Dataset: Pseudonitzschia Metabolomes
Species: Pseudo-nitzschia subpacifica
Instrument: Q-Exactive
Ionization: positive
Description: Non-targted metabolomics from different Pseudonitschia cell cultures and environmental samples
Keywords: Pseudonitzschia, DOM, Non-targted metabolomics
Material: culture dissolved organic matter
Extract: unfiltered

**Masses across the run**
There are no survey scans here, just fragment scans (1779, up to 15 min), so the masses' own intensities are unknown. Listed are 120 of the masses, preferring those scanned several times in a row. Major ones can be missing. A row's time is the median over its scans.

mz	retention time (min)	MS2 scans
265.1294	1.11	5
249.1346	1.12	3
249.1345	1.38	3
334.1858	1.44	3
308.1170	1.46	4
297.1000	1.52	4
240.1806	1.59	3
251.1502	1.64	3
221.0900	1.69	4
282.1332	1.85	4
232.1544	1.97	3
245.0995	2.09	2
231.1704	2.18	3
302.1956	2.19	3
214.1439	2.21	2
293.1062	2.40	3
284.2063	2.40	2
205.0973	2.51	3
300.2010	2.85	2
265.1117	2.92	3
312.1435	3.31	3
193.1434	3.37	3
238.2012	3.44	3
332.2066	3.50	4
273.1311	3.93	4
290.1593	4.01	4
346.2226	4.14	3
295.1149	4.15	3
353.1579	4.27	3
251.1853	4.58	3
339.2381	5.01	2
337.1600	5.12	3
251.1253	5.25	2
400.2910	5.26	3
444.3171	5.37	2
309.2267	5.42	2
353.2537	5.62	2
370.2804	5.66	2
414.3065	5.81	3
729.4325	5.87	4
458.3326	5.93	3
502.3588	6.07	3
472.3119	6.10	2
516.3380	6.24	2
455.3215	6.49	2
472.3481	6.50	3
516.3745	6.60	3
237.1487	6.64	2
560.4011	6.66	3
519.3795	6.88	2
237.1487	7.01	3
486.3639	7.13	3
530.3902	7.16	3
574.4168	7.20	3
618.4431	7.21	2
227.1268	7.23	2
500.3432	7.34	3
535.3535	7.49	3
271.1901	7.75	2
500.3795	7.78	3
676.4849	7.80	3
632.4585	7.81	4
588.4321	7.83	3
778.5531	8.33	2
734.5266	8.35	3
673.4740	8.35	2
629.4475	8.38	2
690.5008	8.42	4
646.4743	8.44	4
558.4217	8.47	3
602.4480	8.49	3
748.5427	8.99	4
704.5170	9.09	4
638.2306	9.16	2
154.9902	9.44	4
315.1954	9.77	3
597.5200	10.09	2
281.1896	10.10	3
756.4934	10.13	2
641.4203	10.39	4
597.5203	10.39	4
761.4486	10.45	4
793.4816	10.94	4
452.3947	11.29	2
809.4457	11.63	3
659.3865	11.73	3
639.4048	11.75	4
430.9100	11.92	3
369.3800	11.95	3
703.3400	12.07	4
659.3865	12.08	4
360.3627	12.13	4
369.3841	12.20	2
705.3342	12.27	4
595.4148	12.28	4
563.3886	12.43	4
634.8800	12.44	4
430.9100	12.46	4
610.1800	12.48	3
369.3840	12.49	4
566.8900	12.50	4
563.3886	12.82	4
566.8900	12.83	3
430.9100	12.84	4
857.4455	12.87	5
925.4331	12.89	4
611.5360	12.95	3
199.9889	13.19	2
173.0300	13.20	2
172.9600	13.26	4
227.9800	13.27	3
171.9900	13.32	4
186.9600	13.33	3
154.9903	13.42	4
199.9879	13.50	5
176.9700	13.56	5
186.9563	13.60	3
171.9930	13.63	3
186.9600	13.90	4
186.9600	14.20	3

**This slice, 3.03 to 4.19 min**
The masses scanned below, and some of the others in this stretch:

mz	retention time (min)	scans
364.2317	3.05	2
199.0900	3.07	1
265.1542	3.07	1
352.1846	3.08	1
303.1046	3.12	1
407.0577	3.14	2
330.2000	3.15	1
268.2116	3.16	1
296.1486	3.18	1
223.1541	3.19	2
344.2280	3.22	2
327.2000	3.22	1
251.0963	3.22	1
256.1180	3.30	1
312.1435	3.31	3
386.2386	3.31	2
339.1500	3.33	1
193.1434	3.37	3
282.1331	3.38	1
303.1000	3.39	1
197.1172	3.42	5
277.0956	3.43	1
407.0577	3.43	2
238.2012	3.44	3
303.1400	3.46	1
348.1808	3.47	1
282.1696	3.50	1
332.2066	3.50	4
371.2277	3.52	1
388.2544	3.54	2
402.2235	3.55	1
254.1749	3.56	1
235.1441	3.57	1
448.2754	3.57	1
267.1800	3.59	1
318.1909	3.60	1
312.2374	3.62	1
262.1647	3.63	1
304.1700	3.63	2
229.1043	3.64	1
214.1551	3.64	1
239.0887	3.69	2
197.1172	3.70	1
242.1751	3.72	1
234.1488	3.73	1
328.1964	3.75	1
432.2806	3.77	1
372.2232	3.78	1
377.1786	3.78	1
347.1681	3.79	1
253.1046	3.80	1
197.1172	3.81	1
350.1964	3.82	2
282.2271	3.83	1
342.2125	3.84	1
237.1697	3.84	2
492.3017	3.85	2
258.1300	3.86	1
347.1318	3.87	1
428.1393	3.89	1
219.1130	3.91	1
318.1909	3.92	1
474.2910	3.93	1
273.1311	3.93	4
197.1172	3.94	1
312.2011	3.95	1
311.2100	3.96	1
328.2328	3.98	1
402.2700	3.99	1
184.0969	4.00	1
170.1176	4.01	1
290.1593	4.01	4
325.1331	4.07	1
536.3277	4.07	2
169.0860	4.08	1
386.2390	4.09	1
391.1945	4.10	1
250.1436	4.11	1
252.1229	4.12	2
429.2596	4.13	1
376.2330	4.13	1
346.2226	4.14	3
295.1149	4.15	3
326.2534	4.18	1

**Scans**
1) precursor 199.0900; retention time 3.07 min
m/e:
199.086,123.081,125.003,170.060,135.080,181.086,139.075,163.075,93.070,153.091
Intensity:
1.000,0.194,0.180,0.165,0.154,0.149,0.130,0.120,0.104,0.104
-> By mass alone: 135.080 C9H11O+, 123.081 C8H11O+, 93.070 C7H9+. Formula: undetermined. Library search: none.

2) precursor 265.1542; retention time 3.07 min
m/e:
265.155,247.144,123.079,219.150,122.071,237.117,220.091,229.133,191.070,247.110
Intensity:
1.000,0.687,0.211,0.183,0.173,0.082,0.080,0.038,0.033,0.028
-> Best ion formula, uncertain: C14H21N2O3+. Estimated probability 0.69.
Annotated peaks:
  265.155 C14H21N2O3+ (precursor)
  247.144 C14H19N2O2+ (H2O lost)
  229.133 C14H17N2O+ (2 H2O lost)
  219.150 C13H19N2O+ (CH2O2 lost)
  191.070 C11H11O3+ (C3H10N2 lost)

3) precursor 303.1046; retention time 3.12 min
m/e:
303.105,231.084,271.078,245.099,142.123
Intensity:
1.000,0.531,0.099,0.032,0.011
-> Precursor loses CH4O to 271.078. Formula candidates: C17H19O3S+, score 0.13. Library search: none.

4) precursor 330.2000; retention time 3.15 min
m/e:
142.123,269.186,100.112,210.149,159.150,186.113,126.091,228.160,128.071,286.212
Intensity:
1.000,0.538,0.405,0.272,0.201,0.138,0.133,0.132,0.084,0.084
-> By mass alone: 159.150 C8H19N2O+, 142.123 C8H16NO+, 128.071 C6H10NO2+, 126.091 C7H12NO+, 100.112 C6H14N+. Formula: undetermined. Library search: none.

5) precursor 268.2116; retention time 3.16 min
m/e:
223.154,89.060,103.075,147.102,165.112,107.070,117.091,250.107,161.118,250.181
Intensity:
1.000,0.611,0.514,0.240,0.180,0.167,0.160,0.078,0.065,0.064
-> Likely formula C12H26O5 ([M+NH4]+, ion C12H30NO5+). Estimated probability 0.88. Class: Organooxygen compounds.
Annotated peaks:
  223.154 C10H23O5+ (C2H7N lost)
  165.112 C7H17O4+
  147.102 C7H15O3+
  117.091 C6H13O2+
  107.070 C4H11O3+
  103.075 C5H11O2+
  89.060 C4H9O2+

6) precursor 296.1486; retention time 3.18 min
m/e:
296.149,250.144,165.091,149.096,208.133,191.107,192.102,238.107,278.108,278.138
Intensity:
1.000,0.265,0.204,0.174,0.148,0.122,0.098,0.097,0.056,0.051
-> Likely formula C15H21NO5 ([M+H]+, ion C15H22NO5+). Estimated probability 0.90.
Annotated peaks:
  296.149 C15H22NO5+ (precursor)
  278.138 C15H20NO4+ (H2O lost)
  250.144 C14H20NO3+ (CH2O2 lost)
  238.107 C12H16NO4+ (C3H6O lost)
  208.133 C12H18NO2+ (C3H4O3 lost)
  192.102 C11H14NO2+
  191.107 C12H15O2+
  165.091 C10H13O2+
  149.096 C10H13O+

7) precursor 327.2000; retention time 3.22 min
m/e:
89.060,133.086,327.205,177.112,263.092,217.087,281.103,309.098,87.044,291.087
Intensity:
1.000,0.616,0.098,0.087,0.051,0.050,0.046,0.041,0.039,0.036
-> Tentatively heptaethylene glycol, OCCOCCOCCOCCOCCOCCOCCO or a related isomer (C14H30O8, [M+H]+). Estimated probability 0.70.
Ranked candidates for C14H30O8 [M+H]+:
  heptaethylene glycol, OCCOCCOCCOCCOCCOCCOCCO 0.14
  not listed 0.86
Annotated peaks:
  327.205 C14H31O8+ (precursor)
  177.112 C8H17O4+
  133.086 C6H13O3+
  89.060 C4H9O2+

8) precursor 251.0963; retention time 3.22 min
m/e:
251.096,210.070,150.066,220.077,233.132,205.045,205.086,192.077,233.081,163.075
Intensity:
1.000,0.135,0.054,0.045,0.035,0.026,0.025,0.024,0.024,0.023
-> Formula: undetermined. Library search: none.

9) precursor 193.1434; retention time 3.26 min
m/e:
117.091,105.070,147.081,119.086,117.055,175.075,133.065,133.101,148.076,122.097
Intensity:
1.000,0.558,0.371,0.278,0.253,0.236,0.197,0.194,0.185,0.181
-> Likely formula C9H20O4 ([M+H]+, ion C9H21O4+).

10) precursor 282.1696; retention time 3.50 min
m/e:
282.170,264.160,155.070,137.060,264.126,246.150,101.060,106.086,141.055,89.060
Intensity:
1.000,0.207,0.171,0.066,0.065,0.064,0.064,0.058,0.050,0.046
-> Best ion formula, uncertain: C15H24NO4+. Estimated probability 0.78.
Annotated peaks:
  282.170 C15H24NO4+ (precursor)
  264.160 C15H22NO3+ (H2O lost)
  246.150 C15H20NO2+ (2 H2O lost)
  155.070 C8H11O3+
  141.055 C7H9O3+
  137.060 C8H9O2+
  106.086 C4H12NO2+
  101.060 C5H9O2+

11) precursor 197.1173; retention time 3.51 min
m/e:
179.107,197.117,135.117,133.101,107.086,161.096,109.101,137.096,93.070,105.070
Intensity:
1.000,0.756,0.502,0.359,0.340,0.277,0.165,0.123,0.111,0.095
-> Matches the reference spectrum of Loliolide. Formula C11H16O3, ion [M+H]+, structure CC1(C)CC(O)CC2(C)OC(=O)C=C12. Class: Organoheterocyclic compounds > Benzofurans.
Annotated peaks:
  197.117 C11H17O3+ (precursor)
  179.107 C11H15O2+ (H2O lost)
  161.096 C11H13O+ (2 H2O lost)
  137.096 C9H13O+ (C2H4O2 lost)
  135.117 C10H15+ (CH2O3 lost)
  133.101 C10H13+ (CH2O2 + H2O lost)
  109.101 C8H13+ (C3H4O3 lost)
  107.086 C8H11+ (C3H6O3 lost)
  105.070 C8H9+ (C3H8O3 lost)
  93.070 C7H9+

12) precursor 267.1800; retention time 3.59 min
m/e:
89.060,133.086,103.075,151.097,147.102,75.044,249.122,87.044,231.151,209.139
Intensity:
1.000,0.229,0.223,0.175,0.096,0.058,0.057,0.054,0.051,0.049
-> Likely formula C12H26O6 ([M+H]+, ion C12H27O6+). Estimated probability 0.90. Class: Organooxygen compounds.
Ranked candidates for C12H26O6 [M+H]+:
  CC(CO)OCC(C)OCCOCCOCCO (in silico) 0.08
  CC(CO)OC(C)COCCOCCOCCO (in silico) 0.04
  CC(O)COC(C)COCCOCCOCCO (in silico) 0.03
  not listed 0.85
Annotated peaks:
  209.139 C9H21O5+ (C3H6O lost)
  151.097 C6H15O4+
  147.102 C7H15O3+
  133.086 C6H13O3+
  103.075 C5H11O2+
  89.060 C4H9O2+
  87.044 C4H7O2+
  75.044 C3H7O2+

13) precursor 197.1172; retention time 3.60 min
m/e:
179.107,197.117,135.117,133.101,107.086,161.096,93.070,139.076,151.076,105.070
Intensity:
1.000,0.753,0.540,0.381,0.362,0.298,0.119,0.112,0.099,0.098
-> [M+H]+ of Loliolide (C11H16O3); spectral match. C1C(O)CC2(C)OC(=O)C=C2C1(C)C. Class: Organoheterocyclic compounds > Benzofurans.
Annotated peaks:
  197.117 C11H17O3+ (precursor)
  179.107 C11H15O2+ (H2O lost)
  161.096 C11H13O+ (2 H2O lost)
  151.076 C9H11O2+ (C2H6O lost)
  135.117 C10H15+ (CH2O3 lost)
  133.101 C10H13+ (CH2O2 + H2O lost)
  107.086 C8H11+ (C3H6O3 lost)
  105.070 C8H9+ (C3H8O3 lost)
  93.070 C7H9+

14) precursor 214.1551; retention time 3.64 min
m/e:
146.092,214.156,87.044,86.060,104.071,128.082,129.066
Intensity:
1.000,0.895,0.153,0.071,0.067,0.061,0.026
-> Likely formula C10H19N3O2 ([M+H]+, ion C10H20N3O2+). Estimated probability 0.98.
Ranked candidates for C10H19N3O2 [M+H]+:
  CC(C)=CCNC(N)=NCCCC(=O)O 0.21
  N-(3-carboxypropyl)-N-(3-methyl-2-butenyl) guanidine, CC(C)=CCN(CCCC(=O)O)C(=N)N 0.10
  CC(C)=CCOC(=O)CCCN=C(N)N (in silico) 0.06
  not listed 0.63
Annotated peaks:
  214.156 C10H20N3O2+ (precursor)
  146.092 C5H12N3O2+ (C5H8 lost)
  128.082 C5H10N3O+ (C5H10O lost)
  104.071 C4H10NO2+
  87.044 C4H7O2+
  86.060 C4H8NO+

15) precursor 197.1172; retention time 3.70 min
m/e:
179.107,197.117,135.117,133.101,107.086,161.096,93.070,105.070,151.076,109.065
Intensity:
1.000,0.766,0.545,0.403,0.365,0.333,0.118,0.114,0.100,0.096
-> C11H16O3, seen as [M+H]+. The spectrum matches Loliolide, CC12CC(O)CC(C)(C)C1=CC(=O)O2 (MSI level 2). Belongs to Organoheterocyclic compounds / Benzofurans.
Annotated peaks:
  197.117 C11H17O3+ (precursor)
  179.107 C11H15O2+ (H2O lost)
  161.096 C11H13O+ (2 H2O lost)
  151.076 C9H11O2+ (C2H6O lost)
  135.117 C10H15+ (CH2O3 lost)
  133.101 C10H13+ (CH2O2 + H2O lost)
  109.065 C7H9O+ (C4H8O2 lost)
  107.086 C8H11+ (C3H6O3 lost)
  105.070 C8H9+ (C3H8O3 lost)
  93.070 C7H9+

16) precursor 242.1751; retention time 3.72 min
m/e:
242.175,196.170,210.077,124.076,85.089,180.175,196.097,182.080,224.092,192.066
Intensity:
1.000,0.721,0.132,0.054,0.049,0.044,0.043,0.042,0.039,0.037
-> Likely formula C13H23NO3 ([M+H]+, ion C13H24NO3+). Estimated probability 0.86.
Annotated peaks:
  242.175 C13H24NO3+ (precursor)
  196.170 C12H22NO+ (CH2O2 lost)
  180.175 C12H22N+ (CH2O3 lost)
  124.076 C7H10NO+

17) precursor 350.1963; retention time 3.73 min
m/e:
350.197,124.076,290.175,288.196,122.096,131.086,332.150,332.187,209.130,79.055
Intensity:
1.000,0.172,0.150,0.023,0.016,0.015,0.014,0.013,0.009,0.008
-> Best ion formula, uncertain: C19H28NO5+. Estimated probability 0.64.
Annotated peaks:
  350.197 C19H28NO5+ (precursor)
  290.175 C17H24NO3+ (C2H4O2 lost)
  288.196 C18H26NO2+ (CH2O3 lost)
  131.086 C10H11+
  124.076 C7H10NO+
  122.096 C8H12N+
  79.055 C6H7+

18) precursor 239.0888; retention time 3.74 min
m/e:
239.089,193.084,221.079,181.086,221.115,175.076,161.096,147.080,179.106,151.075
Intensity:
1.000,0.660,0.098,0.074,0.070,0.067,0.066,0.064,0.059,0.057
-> Likely formula C10H16O5 ([M+Na]+, ion C10H16NaO5+). Estimated probability 0.91.
Annotated peaks:
  239.089 C10H16NaO5+ (precursor)
  221.079 C10H14NaO4+ (H2O lost)
  193.084 C9H14NaO3+ (CH2O2 lost)
  181.086 C10H13O3+
  151.075 C9H11O2+
  147.080 C10H11O+

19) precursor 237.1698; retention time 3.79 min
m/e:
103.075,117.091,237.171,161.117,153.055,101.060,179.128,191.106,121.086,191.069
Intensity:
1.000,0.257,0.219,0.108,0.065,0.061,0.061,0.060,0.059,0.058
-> Likely formula C11H24O5 ([M+H]+, ion C11H25O5+). Estimated probability 0.97. Class: Organooxygen compounds.
Annotated peaks:
  237.171 C11H25O5+ (precursor)
  179.128 C8H19O4+ (C3H6O lost)
  161.117 C8H17O3+ (C3H8O2 lost)
  121.086 C5H13O3+
  117.091 C6H13O2+
  103.075 C5H11O2+
  101.060 C5H9O2+

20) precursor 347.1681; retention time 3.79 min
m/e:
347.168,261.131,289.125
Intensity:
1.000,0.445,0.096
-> Likely formula C14H28O8 ([M+Na]+, ion C14H28NaO8+). Estimated probability 0.91. Class: Carboxylic acids and derivatives. Another ion of the same compound would help confirm this.
Annotated peaks:
  347.168 C14H28NaO8+ (precursor)
  289.125 C11H22NaO7+ (C3H6O lost)
  261.131 C10H22NaO6+ (C4H6O2 lost)

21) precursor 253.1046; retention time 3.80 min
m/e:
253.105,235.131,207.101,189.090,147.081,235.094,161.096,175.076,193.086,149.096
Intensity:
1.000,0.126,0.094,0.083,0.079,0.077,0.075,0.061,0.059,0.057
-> Best ion formula, uncertain: C11H18NaO5+. Estimated probability 0.61.
Annotated peaks:
  253.105 C11H18NaO5+ (precursor)
  235.094 C11H16NaO4+ (H2O lost)
  193.086 C11H13O3+
  175.076 C11H11O2+
  161.096 C11H13O+
  149.096 C10H13O+
  147.081 C10H11O+

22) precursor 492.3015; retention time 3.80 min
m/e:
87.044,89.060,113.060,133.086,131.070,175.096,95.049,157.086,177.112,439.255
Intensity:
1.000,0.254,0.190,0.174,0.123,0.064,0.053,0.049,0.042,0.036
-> Tentatively OCCOCCOCCOCCOCCOOCCOCCOCCOCCOCCO or a related isomer (C20H42O12, [M+NH4]+). Estimated probability 0.52. Class: Organooxygen compounds.
Ranked candidates for C20H42O12 [M+NH4]+:
  OCCOCCOCCOCCOCCOOCCOCCOCCOCCOCCO 0.20
  not listed 0.80
Annotated peaks:
  177.112 C8H17O4+
  175.096 C8H15O4+
  157.086 C8H13O3+
  133.086 C6H13O3+
  131.070 C6H11O3+
  113.060 C6H9O2+
  95.049 C6H7O+
  89.060 C4H9O2+
  87.044 C4H7O2+

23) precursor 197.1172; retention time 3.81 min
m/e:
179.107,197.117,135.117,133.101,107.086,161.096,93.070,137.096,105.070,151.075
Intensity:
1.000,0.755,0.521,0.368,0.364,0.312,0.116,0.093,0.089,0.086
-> Neutral formula C11H16O3 ([M+H]+); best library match Loliolide, SMILES CC1(C)CC(O)CC2(C)OC(=O)C=C12. Compound class: Benzofurans.
Annotated peaks:
  197.117 C11H17O3+ (precursor)
  179.107 C11H15O2+ (H2O lost)
  161.096 C11H13O+ (2 H2O lost)
  151.075 C9H11O2+ (C2H6O lost)
  137.096 C9H13O+ (C2H4O2 lost)
  135.117 C10H15+ (CH2O3 lost)
  133.101 C10H13+ (CH2O2 + H2O lost)
  107.086 C8H11+ (C3H6O3 lost)
  105.070 C8H9+ (C3H8O3 lost)
  93.070 C7H9+

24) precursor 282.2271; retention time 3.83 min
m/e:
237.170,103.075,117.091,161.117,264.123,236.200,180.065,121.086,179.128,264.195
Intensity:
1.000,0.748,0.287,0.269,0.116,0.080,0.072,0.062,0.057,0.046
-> Likely formula C13H28O5 ([M+NH4]+, ion C13H32NO5+). Estimated probability 0.75.
Annotated peaks:
  237.170 C11H25O5+ (C2H7N lost)
  179.128 C8H19O4+
  121.086 C5H13O3+
  117.091 C6H13O2+
  103.075 C5H11O2+

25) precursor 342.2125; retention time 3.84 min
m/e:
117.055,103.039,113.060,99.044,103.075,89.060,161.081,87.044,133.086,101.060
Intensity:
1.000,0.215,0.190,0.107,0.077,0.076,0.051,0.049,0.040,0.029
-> Elutes with scan 20, and together they fit one molecule, C14H28O8, as [M+Na]+ there and [M+NH4]+ here. So this ion is probably C14H32NO8+.
Ranked candidates for C14H28O8 [M+NH4]+:
  COCCOCCOCCOCCOCCOCC(=O)OC 0.18
  not listed 0.82
Annotated peaks:
  161.081 C7H13O4+
  133.086 C6H13O3+
  117.055 C5H9O3+
  113.060 C6H9O2+
  103.075 C5H11O2+
  103.039 C4H7O3+
  99.044 C5H7O2+
  89.060 C4H9O2+
  87.044 C4H7O2+

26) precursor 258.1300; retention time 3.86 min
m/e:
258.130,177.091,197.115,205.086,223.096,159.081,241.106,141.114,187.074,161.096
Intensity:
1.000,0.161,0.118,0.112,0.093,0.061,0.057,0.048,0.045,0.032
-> Formula: undetermined. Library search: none.

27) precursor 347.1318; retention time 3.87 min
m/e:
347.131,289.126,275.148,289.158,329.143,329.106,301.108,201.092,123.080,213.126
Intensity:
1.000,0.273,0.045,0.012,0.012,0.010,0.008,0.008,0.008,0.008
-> Best ion formula, uncertain: C13H24NaO9+. Estimated probability 0.65.
Ranked candidates for C13H24O9 [M+Na]+:
  COC(=O)COCCOCCOCCOCCOCC(=O)O 0.46
  not listed 0.54
Annotated peaks:
  347.131 C13H24NaO9+ (precursor)
  289.126 C11H22NaO7+ (C2H2O2 lost)

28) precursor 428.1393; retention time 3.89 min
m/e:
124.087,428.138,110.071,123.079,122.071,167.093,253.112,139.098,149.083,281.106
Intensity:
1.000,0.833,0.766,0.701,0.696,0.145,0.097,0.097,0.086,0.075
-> By mass alone: 167.093 C7H11N4O+, 149.083 C7H9N4+, 139.098 C6H11N4+, 124.087 C6H10N3+, 122.071 C6H8N3+, 110.071 C5H8N3+. Commonly read as 110.071 (histidine immonium), though other structures fit. Formula: undetermined. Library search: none.

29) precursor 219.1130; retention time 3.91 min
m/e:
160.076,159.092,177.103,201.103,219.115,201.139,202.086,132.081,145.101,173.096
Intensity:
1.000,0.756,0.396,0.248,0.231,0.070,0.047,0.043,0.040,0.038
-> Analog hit: C5:0 Serotonin | CCCCC(=O)NCCc1c[nH]c2ccc(O)cc12 | [M+H]+ | delta -42.0470 | -C3H6. (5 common, 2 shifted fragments) Ion C12H15N2O2+, neutral C12H14N2O2. Treat the relationship as a lead only.
Annotated peaks:
  219.115 C12H15N2O2+ (precursor)
  202.086 C12H12NO2+ (NH3 lost)
  201.103 C12H13N2O+ (H2O lost)
  177.103 C10H13N2O+ (C2H2O lost)
  160.076 C10H10NO+ (C2H5NO lost)
  159.092 C10H11N2+ (C2H4O2 lost)
  132.081 C9H10N+ (C3H5NO2 lost)

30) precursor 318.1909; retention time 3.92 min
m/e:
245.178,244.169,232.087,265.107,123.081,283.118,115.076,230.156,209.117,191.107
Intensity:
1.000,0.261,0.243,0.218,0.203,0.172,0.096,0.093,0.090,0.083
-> The ion is C15H28NO6+. This scan alone may not settle the call.

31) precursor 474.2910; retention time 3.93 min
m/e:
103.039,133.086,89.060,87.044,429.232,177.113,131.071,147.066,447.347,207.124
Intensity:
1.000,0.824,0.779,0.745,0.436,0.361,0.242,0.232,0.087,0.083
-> Likely formula C20H40O11 ([M+NH4]+, ion C20H44NO11+). Estimated probability 0.96.
Ranked candidates for C20H40O11 [M+NH4]+:
  CCOC(=O)COCCOCCOCCOCCOCCOCCOCCOCCO (in silico) 0.19
  not listed 0.81
Annotated peaks:
  429.232 C18H37O11+ (C2H7N lost)
  177.113 C8H17O4+
  147.066 C6H11O4+
  133.086 C6H13O3+
  131.071 C6H11O3+
  103.039 C4H7O3+
  89.060 C4H9O2+
  87.044 C4H7O2+

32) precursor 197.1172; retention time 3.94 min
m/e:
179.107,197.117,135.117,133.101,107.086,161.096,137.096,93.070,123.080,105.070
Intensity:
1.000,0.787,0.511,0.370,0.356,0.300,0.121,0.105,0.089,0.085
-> C11H16O3, seen as [M+H]+. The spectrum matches Loliolide, CC1(C)CC(O)CC2(C)OC(=O)C=C12 (MSI level 2). Class: Organoheterocyclic compounds > Benzofurans.
Annotated peaks:
  197.117 C11H17O3+ (precursor)
  179.107 C11H15O2+ (H2O lost)
  161.096 C11H13O+ (2 H2O lost)
  137.096 C9H13O+ (C2H4O2 lost)
  135.117 C10H15+ (CH2O3 lost)
  133.101 C10H13+ (CH2O2 + H2O lost)
  123.080 C8H11O+ (C3H6O2 lost)
  107.086 C8H11+ (C3H6O3 lost)
  105.070 C8H9+ (C3H8O3 lost)
  93.070 C7H9+

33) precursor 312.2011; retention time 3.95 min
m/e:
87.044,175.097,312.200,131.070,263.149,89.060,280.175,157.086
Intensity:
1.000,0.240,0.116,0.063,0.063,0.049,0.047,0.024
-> Likely formula C13H26O7 ([M+NH4]+, ion C13H30NO7+). Estimated probability 0.99. Class: Organooxygen compounds.
Ranked candidates for C13H26O7 [M+NH4]+:
  COCCOCCOCCOCCOCCOC(C)=O 0.18
  2-methoxy-1,4,7,10,13,16-hexaoxacyclooctadecane, COC1COCCOCCOCCOCCOCCO1 0.07
  COCCOCCOCCOCCOCCOCC=O 0.03
  not listed 0.72
Annotated peaks:
  312.200 C13H30NO7+ (precursor)
  280.175 C12H26NO6+ (CH4O lost)
  263.149 C12H23O6+
  131.070 C6H11O3+
  89.060 C4H9O2+
  87.044 C4H7O2+

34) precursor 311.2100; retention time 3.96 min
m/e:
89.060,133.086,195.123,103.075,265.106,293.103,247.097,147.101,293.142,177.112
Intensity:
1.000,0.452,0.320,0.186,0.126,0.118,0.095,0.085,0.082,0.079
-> By mass alone: 147.101 C7H15O3+, 133.086 C6H13O3+, 103.075 C5H11O2+, 89.060 C4H9O2+. Commonly read as 133.086 (polyethylene glycol unit), 89.060 (polyethylene glycol unit), though other structures fit. Formula: undetermined. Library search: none.

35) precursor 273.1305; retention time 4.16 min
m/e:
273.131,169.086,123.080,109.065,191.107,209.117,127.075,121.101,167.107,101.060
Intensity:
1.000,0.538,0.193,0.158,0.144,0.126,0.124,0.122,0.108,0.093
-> Best ion formula, uncertain: C11H22NaO6+. This scan alone may not settle the call. Estimated probability 0.76.
Annotated peaks:
  273.131 C11H22NaO6+ (precursor)
  169.086 C9H13O3+
  167.107 C10H15O2+
  127.075 C7H11O2+
  123.080 C8H11O+
  121.101 C9H13+
  109.065 C7H9O+
  101.060 C5H9O2+

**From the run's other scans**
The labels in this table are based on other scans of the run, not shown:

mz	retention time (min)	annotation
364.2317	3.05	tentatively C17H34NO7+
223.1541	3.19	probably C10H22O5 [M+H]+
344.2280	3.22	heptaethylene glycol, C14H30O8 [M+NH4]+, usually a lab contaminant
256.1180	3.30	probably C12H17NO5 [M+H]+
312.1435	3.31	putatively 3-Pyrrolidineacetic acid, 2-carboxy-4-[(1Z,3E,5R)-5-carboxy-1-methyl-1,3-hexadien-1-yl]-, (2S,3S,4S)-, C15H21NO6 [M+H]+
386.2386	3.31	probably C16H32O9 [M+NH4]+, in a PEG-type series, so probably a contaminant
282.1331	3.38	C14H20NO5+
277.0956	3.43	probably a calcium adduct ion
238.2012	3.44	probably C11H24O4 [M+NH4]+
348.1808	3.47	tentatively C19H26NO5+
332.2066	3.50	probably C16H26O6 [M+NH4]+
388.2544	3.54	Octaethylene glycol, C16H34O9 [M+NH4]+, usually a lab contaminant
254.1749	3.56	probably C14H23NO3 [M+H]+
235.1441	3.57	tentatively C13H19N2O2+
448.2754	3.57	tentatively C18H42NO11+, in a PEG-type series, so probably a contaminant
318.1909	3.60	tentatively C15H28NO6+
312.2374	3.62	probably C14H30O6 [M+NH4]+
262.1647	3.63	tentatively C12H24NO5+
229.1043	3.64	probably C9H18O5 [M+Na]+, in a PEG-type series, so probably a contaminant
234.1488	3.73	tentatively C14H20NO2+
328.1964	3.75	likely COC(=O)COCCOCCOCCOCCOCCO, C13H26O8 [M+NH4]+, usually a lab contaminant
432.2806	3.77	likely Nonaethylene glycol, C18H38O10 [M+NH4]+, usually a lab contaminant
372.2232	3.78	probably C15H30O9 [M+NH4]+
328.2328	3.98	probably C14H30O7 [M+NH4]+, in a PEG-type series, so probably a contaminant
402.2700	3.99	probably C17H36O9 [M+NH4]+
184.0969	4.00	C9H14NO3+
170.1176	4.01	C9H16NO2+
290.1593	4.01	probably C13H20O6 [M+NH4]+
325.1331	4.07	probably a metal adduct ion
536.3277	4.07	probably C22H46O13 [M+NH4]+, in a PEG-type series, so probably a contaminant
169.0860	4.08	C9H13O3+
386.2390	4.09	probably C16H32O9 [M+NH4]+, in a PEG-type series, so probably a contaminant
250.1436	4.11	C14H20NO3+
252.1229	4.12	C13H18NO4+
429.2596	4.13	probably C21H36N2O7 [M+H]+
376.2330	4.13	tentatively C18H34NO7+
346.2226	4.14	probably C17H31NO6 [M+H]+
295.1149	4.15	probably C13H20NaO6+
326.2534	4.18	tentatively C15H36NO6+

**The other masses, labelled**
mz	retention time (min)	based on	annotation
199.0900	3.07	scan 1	unassigned
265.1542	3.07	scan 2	tentatively C14H21N2O3+
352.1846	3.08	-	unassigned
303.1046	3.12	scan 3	unassigned
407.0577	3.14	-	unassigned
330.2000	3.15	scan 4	unassigned
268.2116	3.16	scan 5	probably C12H26O5 [M+NH4]+
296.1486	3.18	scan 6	probably C15H21NO5 [M+H]+
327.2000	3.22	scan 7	tentatively heptaethylene glycol or an isomer, C14H30O8 [M+H]+, usually a lab contaminant
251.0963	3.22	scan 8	unassigned
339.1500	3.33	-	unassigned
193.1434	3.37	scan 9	probably C9H20O4 [M+H]+
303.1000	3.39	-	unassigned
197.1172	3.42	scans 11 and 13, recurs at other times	putatively Loliolide, C11H16O3 [M+H]+ (perhaps background, or a peak's tail)
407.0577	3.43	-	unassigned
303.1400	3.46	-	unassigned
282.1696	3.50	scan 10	tentatively C15H24NO4+
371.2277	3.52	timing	probably [M+H]+ of the molecule that gives 388.2544 (Octaethylene glycol), usually a lab contaminant
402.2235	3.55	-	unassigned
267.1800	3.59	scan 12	probably C12H26O6 [M+H]+
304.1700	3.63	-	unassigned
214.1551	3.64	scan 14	probably C10H19N3O2 [M+H]+
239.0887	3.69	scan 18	probably C10H16O5 [M+Na]+
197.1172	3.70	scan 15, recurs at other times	putatively Loliolide, C11H16O3 [M+H]+ (perhaps background, or a peak's tail)
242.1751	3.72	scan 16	probably C13H23NO3 [M+H]+
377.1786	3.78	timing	probably [M+Na]+ of the molecule that gives 372.2232 (C15H30O9)
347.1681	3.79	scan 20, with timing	probably [M+Na]+ of the molecule that gives 342.2125 (C14H28O8), in a PEG-type series, so probably a contaminant
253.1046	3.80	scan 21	tentatively C11H18NaO5+
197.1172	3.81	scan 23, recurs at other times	putatively Loliolide, C11H16O3 [M+H]+ (perhaps background, or a peak's tail)
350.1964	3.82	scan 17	tentatively C19H28NO5+
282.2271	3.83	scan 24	probably C13H28O5 [M+NH4]+
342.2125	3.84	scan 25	probably C14H28O8 [M+NH4]+, in a PEG-type series, so probably a contaminant
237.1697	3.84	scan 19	probably C11H24O5 [M+H]+
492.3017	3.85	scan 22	tentatively OCCOCCOCCOCCOCCOOCCOCCOCCOCCOCCO or an isomer, C20H42O12 [M+NH4]+, usually a lab contaminant
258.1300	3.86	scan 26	unassigned
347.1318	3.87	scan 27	tentatively C13H24NaO9+
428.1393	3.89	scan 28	unassigned
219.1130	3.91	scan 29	probably C12H14N2O2 [M+H]+
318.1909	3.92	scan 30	probably C15H28NO6+
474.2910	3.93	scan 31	probably C20H40O11 [M+NH4]+, in a PEG-type series, so probably a contaminant
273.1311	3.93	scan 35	tentatively C11H22NaO6+, in a PEG-type series, so probably a contaminant
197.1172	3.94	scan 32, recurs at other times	putatively Loliolide, C11H16O3 [M+H]+ (perhaps background, or a peak's tail)
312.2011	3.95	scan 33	probably C13H26O7 [M+NH4]+
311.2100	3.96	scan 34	unassigned
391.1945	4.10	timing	probably [M+Na]+ of the molecule that gives 386.2390 (C16H32O9), in a PEG-type series, so probably a contaminant

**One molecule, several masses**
- At 3.54 min, 2 masses probably come from one molecule, Octaethylene glycol (C16H34O9), usually a lab contaminant: 388.2544 [M+NH4]+ and 371.2277 [M+H]+.
- At 3.78 min, 2 masses probably come from one molecule, C15H30O9: 372.2232 [M+NH4]+ and 377.1786 [M+Na]+.
- At 3.84 min, 2 masses probably come from one molecule, C14H28O8, in a PEG-type series, so probably a contaminant: 342.2125 [M+NH4]+ and 347.1681 [M+Na]+.
- At 4.09 min, 2 masses probably come from one molecule, C16H32O9, in a PEG-type series, so probably a contaminant: 386.2390 [M+NH4]+ and 391.1945 [M+Na]+.